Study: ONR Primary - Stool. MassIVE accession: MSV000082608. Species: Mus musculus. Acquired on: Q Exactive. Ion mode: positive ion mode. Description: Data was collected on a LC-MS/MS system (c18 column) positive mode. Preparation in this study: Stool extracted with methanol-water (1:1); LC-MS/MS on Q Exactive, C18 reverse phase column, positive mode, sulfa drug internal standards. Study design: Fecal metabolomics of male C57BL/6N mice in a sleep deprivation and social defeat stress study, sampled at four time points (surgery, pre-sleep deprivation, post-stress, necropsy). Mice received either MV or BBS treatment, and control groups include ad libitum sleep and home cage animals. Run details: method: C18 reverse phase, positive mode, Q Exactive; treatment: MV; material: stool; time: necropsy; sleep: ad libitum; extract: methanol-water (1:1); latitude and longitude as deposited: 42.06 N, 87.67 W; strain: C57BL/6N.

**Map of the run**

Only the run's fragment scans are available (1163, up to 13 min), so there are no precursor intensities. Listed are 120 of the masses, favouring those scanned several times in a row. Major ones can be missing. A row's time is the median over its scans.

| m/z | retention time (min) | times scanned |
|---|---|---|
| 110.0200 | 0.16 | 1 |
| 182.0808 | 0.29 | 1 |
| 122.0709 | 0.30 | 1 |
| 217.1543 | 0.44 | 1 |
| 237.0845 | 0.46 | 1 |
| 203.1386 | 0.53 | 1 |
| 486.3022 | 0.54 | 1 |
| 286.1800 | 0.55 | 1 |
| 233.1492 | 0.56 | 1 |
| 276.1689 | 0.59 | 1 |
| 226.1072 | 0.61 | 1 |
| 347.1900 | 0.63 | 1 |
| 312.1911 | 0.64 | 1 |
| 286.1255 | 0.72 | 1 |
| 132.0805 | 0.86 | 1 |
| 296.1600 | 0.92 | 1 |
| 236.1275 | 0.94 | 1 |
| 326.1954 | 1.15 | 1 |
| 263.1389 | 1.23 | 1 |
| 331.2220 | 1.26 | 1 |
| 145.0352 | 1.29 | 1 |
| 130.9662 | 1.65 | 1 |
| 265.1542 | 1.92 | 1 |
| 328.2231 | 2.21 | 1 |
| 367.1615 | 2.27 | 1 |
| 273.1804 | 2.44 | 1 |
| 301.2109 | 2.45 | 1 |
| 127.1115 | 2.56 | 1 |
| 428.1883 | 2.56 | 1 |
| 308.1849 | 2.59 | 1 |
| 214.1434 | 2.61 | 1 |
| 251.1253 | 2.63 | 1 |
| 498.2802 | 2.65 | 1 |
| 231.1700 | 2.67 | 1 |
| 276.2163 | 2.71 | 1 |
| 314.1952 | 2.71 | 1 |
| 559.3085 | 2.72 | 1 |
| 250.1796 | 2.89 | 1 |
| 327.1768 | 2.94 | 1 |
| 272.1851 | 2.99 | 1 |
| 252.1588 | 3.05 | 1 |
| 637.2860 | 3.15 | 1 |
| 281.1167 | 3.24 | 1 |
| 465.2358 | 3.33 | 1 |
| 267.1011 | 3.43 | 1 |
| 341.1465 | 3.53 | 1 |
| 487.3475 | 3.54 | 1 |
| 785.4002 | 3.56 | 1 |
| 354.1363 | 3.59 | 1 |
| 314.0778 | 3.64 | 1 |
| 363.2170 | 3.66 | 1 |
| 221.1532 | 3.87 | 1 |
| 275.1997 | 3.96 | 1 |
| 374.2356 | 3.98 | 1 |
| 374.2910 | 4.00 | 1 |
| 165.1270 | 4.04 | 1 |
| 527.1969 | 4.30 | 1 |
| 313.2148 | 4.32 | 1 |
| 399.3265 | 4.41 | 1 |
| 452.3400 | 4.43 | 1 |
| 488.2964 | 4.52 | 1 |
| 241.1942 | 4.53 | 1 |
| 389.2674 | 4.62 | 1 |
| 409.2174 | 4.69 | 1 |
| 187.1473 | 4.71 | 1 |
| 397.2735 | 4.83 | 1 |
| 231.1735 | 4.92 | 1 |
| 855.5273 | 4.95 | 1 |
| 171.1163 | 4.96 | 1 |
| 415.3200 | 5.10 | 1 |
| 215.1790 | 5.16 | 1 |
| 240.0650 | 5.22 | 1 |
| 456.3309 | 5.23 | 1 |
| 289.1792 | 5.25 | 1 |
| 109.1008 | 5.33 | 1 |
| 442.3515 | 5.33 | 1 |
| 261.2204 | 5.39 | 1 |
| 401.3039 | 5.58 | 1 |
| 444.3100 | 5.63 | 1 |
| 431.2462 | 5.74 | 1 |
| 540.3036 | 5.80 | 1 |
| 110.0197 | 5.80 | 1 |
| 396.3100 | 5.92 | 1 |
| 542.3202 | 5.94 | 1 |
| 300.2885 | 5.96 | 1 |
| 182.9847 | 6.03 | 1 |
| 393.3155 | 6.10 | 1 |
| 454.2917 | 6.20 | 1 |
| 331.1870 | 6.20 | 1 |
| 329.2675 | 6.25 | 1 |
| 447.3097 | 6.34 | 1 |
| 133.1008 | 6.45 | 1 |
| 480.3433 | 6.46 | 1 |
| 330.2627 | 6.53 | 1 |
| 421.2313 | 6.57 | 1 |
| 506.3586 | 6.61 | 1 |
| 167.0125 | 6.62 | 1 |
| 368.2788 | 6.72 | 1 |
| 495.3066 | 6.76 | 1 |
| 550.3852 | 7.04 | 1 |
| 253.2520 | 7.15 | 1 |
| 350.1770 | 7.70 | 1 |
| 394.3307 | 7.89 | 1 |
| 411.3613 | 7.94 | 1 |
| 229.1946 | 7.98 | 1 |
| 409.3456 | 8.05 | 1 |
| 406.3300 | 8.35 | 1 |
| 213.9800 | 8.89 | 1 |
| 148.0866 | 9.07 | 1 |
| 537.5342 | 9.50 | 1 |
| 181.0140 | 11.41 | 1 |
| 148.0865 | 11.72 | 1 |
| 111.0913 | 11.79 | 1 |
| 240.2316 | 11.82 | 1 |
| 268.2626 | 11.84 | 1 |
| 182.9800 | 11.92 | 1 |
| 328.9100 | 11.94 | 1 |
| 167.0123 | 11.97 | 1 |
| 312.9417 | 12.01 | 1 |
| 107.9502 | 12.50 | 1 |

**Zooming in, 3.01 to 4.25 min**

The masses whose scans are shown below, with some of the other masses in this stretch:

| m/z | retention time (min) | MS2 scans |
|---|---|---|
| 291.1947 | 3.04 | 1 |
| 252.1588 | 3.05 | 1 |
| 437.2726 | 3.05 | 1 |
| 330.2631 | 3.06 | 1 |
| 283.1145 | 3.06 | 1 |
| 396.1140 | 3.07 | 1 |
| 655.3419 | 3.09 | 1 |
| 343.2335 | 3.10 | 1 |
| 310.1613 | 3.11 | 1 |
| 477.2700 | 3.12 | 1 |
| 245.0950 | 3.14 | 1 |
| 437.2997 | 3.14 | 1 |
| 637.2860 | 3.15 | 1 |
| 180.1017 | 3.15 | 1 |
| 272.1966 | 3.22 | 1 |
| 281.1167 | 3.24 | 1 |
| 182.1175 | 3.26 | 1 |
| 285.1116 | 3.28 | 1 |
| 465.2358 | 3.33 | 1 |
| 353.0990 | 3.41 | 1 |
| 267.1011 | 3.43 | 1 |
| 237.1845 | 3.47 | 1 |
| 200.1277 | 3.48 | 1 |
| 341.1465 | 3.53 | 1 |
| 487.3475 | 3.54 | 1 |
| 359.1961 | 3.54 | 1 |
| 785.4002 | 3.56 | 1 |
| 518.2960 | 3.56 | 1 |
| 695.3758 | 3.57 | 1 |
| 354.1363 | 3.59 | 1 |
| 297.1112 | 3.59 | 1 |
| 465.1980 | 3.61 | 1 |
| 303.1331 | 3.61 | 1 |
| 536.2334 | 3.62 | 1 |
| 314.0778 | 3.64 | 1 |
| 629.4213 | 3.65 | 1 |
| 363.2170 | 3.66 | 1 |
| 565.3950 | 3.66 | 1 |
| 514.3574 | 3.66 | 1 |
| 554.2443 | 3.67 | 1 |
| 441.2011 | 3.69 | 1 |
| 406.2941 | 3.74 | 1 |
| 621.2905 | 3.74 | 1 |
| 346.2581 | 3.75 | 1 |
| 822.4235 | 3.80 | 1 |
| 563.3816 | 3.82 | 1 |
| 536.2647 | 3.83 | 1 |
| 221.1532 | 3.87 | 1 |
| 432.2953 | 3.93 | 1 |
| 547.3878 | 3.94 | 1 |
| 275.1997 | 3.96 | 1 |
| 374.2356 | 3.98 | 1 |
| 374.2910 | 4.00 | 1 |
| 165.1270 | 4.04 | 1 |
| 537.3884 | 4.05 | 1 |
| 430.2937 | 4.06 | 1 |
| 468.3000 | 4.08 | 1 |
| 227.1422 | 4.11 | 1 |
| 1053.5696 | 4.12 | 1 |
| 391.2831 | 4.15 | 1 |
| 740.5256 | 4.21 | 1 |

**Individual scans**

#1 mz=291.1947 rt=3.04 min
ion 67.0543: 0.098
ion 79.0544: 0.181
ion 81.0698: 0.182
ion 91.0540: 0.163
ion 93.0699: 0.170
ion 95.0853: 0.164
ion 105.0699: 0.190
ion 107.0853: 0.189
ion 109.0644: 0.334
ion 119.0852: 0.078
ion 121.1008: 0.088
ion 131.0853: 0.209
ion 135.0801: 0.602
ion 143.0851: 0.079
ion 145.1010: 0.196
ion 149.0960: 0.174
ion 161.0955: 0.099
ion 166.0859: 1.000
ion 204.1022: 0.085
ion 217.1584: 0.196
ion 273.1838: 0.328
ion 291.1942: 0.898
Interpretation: Losses from the precursor: H2O to 273.1838. Composition C18H27O3+; not identified further.

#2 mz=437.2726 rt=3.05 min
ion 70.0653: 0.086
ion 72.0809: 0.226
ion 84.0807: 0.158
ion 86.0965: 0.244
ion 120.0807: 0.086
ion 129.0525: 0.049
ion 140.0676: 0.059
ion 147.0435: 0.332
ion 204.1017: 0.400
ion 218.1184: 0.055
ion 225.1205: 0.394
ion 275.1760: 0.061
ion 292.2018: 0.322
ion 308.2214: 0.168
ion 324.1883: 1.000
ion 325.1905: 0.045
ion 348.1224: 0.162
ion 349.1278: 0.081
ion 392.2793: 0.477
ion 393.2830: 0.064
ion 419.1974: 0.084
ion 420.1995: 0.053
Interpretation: Ion C20H38N4NaO5+, likely [M+Na]+ of C20H38N4O5; structure open. This scan alone may not settle the call.

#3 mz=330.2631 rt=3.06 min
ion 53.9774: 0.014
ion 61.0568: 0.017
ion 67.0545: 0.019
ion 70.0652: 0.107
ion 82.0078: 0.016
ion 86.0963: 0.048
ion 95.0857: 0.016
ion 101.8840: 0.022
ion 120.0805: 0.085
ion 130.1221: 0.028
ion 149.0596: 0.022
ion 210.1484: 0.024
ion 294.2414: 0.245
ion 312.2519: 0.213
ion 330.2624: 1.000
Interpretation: Losses from the precursor: H2O to 312.2519, 2 H2O to 294.2414. Ion C18H36NO4+, likely [M+H]+ of C18H35NO4; structure open.
Ranked candidates for C18H35NO4 [M+H]+:
  CC1NC(CCCCCCCCCC(O)CC(=O)O)CCC1O, p=6%
  CC(O)C1CCC(CCCCCCCCCC(O)CC(=O)O)N1, p=4%
  other, p=90%

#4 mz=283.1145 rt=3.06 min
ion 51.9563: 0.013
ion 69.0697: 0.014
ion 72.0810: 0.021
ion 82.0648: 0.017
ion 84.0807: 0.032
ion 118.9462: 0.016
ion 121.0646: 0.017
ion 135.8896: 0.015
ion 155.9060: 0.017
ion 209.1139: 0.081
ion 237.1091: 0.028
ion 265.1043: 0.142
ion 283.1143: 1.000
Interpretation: Losses from the precursor: H2O to 265.1043, CH2O2 to 237.1091, C2H2O3 to 209.1139. Small ions: 121.0646 C8H9O+, 82.0648 C5H8N+, 72.0810 C4H10N+, 69.0697 C5H9+. Formula: undetermined. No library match.

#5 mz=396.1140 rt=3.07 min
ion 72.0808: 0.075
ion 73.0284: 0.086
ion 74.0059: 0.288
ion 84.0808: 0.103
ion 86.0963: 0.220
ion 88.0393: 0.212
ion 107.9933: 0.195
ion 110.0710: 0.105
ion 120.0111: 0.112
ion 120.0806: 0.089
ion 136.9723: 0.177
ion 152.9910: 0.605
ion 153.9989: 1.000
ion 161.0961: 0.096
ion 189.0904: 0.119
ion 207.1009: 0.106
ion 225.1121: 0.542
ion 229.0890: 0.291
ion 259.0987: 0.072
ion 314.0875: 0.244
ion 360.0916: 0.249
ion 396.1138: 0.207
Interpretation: Tentative composition C15H26NO7S2+.
Ranked candidates for C15H25NO7S2 [M+H]+:
  NC(CSSC(CC(=O)CCCCCCCC(=O)O)C(=O)O)C(=O)O (in silico), p=11%
  other, p=89%

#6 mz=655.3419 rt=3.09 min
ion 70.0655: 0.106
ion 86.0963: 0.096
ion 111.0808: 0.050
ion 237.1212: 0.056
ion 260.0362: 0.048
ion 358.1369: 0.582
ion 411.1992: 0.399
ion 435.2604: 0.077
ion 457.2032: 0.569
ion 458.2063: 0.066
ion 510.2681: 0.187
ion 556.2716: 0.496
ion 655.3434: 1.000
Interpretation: Ion C31H48N6NaO8+, likely [M+Na]+ of C31H48N6O8; structure open.

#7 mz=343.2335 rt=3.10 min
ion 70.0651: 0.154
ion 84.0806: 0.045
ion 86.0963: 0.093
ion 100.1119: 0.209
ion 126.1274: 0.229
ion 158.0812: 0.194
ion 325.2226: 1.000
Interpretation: Losses from the precursor: H2O to 325.2226. Small ions: 158.0812 C7H12NO3+, 126.1274 C8H16N+, 100.1119 C6H14N+, 86.0963 C5H12N+, 70.0651 C4H8N+. Ranked ion formulas (unconfirmed): C16H31N4O4+, score 0.89. The first would be C16H30N4O4 as [M+H]+. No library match.

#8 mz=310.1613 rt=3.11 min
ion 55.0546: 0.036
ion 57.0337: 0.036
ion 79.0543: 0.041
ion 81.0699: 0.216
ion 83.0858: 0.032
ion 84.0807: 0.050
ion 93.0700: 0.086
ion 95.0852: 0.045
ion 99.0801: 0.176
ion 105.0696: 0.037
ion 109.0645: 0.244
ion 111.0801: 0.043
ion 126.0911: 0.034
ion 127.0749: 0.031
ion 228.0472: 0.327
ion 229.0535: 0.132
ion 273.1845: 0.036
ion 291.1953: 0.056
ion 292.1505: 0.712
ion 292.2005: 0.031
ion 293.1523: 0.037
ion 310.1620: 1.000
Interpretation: Losses from the precursor: H2O to 292.1505. Ion C14H25NNaO5+, likely [M+Na]+ of C14H25NO5; structure open. Another ion of the same compound would help confirm this.

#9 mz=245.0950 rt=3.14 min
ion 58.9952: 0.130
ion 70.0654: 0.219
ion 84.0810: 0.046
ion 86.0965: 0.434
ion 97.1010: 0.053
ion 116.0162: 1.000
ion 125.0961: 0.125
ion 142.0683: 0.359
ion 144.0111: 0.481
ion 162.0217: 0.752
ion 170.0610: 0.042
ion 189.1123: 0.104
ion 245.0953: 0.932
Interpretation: Ion C10H17N2O3S+, likely [M+H]+ of C10H16N2O3S; structure open. Class: Carboxylic acids and derivatives.

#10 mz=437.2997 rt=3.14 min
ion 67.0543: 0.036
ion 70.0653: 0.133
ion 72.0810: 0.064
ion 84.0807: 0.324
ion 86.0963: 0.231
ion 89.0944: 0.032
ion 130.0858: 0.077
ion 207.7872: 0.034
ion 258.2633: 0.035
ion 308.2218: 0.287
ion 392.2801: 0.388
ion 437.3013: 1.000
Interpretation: Losses from the precursor: CH3NO to 392.2801. Small ions: 86.0963 C5H12N+, 84.0807 C5H10N+, 72.0810 C4H10N+, 70.0653 C4H8N+, 67.0543 C5H7+. Ranked ion formulas (unconfirmed): C24H41N2O5+, score 0.89. The first would be C24H40N2O5 as [M+H]+. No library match.

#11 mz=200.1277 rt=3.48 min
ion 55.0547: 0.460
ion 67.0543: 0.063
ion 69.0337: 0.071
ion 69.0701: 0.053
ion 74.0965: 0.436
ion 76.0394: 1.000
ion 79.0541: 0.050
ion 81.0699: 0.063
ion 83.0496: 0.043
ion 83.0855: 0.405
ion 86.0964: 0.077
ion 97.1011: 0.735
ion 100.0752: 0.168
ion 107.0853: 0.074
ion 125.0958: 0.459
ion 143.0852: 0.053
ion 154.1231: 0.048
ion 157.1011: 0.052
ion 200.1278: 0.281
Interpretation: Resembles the [M+H-H2O]+ spectrum of 3-hydroxynonanoyl glycine (CCCCCCC(O)CC(=O)NCC(=O)O, m/z 214.1438); the precursor differs by -CH2. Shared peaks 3, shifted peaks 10. That gives C10H18NO3+. The scaffold is a hypothesis.

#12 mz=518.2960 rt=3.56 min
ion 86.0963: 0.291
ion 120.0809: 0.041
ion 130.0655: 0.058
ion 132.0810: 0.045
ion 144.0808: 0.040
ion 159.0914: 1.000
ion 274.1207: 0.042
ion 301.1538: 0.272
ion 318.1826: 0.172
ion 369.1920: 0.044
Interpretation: Ion C26H40N5O6+, likely [M+H]+ of C26H39N5O6; structure open. Class: Polypeptides.

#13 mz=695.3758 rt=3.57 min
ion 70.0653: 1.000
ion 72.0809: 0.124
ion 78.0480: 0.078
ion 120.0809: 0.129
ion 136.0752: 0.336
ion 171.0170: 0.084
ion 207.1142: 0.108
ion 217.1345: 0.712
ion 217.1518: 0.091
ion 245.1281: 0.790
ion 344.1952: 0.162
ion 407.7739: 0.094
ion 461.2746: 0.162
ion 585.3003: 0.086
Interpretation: Ion C36H51N6O8+, likely [M+H]+ of C36H50N6O8; structure open.
Ranked candidates for C36H50N6O8 [M+H]+:
  CC(NC(=O)C(N)Cc1ccc(O)cc1)C(=O)N1CCCC1C(=O)NC(Cc1ccccc1)C(=O)NC(C(=O)NC(C(=O)O)C(C)C)C(C)C (in silico), p=23%
  other, p=77%

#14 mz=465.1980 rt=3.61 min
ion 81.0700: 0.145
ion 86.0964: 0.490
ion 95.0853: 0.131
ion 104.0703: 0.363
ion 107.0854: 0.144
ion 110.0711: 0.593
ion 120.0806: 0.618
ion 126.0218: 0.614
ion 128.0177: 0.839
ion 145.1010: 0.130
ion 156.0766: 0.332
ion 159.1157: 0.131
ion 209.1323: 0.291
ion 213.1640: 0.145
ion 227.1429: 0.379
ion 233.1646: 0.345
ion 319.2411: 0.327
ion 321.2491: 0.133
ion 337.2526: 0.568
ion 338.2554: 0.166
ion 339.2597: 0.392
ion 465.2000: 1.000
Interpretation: Ion C24H30N2NaO6+, likely [M+Na]+ of C24H30N2O6; structure open. Another ion of the same compound would help confirm this.

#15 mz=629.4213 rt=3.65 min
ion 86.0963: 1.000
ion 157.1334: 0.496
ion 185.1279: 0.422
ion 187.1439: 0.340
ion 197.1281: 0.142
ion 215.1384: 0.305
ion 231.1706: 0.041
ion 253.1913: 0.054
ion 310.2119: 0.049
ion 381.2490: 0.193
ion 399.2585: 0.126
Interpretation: Ion C30H57N6O8+, likely [M+H]+ of C30H56N6O8; structure open.

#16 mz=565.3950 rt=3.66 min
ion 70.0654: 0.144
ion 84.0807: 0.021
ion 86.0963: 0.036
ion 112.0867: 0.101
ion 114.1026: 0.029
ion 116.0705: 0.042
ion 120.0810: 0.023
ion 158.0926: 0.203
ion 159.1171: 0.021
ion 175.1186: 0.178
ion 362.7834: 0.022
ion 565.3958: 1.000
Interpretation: Tentatively Arg-CA, CC(CCC(=O)NC(CCCNC(=N)N)C(=O)O)C1CCC2C3C(O)CC4CC(O)CCC4(C)C3CC(O)C12C or a related isomer (C30H52N4O6, [M+H]+).

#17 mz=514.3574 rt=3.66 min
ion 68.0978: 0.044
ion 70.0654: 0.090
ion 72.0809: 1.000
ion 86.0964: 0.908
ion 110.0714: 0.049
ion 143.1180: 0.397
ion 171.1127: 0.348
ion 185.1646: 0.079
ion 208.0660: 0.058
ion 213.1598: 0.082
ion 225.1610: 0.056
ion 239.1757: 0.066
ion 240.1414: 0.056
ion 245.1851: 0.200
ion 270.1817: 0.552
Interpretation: Composition C25H48N5O6+; not identified further.

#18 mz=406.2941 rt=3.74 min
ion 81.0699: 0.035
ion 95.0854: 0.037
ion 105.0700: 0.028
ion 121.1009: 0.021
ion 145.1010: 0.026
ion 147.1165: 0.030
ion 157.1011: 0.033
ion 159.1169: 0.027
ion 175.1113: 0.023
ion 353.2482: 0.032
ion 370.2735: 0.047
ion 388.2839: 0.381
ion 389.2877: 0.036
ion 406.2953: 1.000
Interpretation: Level 3: related to the [M+H]+ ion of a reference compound, COC(=O)CCC(C)C1CCC2C3CC(=O)C4CC(O)CCC4(C)C3CCC12C, with +N -CH (+0.9952 Da). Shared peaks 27, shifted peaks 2. That gives C24H39NO4 ([M+H]+). The formula is firmer than the structure.

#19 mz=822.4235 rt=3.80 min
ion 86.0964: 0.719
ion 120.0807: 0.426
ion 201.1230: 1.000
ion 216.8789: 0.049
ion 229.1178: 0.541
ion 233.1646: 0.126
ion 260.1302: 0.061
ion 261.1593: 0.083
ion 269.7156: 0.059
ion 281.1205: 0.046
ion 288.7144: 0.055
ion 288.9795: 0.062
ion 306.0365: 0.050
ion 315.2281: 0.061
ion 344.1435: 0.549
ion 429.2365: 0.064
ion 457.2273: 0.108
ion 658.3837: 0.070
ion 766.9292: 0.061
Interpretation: Ion C38H60N7O13+, likely [M+H]+ of C38H59N7O13; structure open.

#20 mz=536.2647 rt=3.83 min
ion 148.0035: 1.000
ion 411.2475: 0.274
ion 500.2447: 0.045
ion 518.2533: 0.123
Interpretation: Ion C26H43NNaO7S+, likely [M+Na]+ of C26H43NO7S; structure open. Class: Steroids and steroid derivatives.
Ranked candidates for C26H43NO7S [M+Na]+:
  7-oxo-taurodeoxycholate, CC(CCC(=O)NCCS(=O)(=O)O)C1CCC2C3C(=O)CC4CC(O)CCC4(C)C3CC(O)C12C, p=10%
  other, p=90%

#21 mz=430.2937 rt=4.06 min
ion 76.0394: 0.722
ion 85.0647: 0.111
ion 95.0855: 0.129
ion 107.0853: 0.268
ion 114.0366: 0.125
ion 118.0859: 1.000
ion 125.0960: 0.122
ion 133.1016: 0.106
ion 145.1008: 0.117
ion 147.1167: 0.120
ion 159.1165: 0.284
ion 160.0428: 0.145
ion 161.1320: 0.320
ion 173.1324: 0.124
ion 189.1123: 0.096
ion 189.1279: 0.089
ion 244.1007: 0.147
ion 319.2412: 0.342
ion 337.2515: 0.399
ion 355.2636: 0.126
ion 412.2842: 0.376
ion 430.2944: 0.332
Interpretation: Composition C26H40NO4+; not identified further. Class: Steroids and steroid derivatives.

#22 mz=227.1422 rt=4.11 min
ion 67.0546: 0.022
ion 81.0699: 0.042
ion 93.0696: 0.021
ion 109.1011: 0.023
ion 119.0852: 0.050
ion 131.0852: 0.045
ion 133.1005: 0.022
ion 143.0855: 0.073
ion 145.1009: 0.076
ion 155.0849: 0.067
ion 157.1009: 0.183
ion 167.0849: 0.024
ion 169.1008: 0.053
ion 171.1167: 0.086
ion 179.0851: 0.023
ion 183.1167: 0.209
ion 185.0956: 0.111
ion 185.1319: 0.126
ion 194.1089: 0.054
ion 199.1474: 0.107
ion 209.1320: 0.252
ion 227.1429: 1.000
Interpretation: Composition C16H19O+; not identified further.

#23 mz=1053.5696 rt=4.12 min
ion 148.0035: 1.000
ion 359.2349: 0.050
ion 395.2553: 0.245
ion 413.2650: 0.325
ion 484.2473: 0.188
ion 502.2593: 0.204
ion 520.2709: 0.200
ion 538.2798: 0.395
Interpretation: Composition C52H90N2NaO14S2+; not identified further. Class: Steroids and steroid derivatives.

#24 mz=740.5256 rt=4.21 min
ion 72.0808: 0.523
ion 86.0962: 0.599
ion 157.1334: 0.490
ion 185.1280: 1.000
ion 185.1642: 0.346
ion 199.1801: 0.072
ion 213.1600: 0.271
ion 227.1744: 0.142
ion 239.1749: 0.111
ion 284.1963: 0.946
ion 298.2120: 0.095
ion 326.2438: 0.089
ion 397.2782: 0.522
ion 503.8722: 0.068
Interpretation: Ion C37H70N7O8+, likely [M+H]+ of C37H69N7O8; structure open.

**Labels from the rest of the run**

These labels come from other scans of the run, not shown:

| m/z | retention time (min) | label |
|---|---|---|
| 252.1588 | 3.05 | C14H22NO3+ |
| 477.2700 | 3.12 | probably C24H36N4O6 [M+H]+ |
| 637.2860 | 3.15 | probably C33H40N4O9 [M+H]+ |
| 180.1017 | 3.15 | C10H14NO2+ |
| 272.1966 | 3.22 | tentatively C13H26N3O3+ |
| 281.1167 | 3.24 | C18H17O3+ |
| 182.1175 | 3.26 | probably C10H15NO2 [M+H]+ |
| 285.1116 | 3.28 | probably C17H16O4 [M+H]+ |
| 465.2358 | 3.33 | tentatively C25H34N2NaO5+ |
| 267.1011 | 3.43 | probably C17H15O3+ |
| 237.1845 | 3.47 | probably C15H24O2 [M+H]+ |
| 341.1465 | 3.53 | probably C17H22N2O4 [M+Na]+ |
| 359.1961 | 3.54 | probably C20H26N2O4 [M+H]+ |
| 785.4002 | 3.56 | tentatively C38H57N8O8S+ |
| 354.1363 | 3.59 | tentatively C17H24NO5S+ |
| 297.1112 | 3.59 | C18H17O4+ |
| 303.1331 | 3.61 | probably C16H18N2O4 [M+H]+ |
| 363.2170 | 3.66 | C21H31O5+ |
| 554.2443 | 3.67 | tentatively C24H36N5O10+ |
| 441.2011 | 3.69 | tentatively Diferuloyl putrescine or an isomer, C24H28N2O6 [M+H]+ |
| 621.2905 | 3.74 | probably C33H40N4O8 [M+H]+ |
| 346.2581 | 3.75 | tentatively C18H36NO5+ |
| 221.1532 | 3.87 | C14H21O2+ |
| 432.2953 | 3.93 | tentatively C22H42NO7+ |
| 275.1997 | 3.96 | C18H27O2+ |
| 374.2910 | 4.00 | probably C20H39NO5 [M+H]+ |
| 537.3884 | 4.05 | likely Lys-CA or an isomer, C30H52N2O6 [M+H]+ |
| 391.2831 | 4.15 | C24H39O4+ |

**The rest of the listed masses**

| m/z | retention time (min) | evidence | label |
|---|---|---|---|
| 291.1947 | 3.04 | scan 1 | C18H27O3+ |
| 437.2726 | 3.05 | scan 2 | probably C20H38N4O5 [M+Na]+ |
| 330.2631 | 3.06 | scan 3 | probably C18H35NO4 [M+H]+ |
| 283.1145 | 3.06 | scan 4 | unassigned |
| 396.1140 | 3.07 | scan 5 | tentatively C15H26NO7S2+ |
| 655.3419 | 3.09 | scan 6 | probably C31H48N6O8 [M+Na]+ |
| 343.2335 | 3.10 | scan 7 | unassigned |
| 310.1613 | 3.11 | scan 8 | probably C14H25NO5 [M+Na]+ |
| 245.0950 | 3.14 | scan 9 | probably C10H16N2O3S [M+H]+ |
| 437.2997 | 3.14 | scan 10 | unassigned |
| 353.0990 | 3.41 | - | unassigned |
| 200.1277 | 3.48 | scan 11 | C10H18NO3+ |
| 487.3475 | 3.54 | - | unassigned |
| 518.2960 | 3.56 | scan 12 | probably C26H39N5O6 [M+H]+ |
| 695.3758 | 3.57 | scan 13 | probably C36H50N6O8 [M+H]+ |
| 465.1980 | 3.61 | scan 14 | probably C24H30N2O6 [M+Na]+ |
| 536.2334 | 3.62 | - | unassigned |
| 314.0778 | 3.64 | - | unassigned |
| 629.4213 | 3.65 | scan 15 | probably C30H56N6O8 [M+H]+ |
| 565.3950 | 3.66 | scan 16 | tentatively Arg-CA or an isomer, C30H52N4O6 [M+H]+ |
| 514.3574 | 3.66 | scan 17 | C25H48N5O6+ |
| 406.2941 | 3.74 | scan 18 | probably C24H39NO4 [M+H]+ |
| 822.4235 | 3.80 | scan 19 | probably C38H59N7O13 [M+H]+ |
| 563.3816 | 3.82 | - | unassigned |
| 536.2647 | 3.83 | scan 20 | probably C26H43NO7S [M+Na]+ |
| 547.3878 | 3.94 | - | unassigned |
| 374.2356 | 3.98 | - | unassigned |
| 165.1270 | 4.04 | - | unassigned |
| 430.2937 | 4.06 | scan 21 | C26H40NO4+ |
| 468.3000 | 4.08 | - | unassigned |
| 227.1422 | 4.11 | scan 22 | C16H19O+ |
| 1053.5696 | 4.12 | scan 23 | C52H90N2NaO14S2+ |
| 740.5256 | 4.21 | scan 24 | probably C37H69N7O8 [M+H]+ |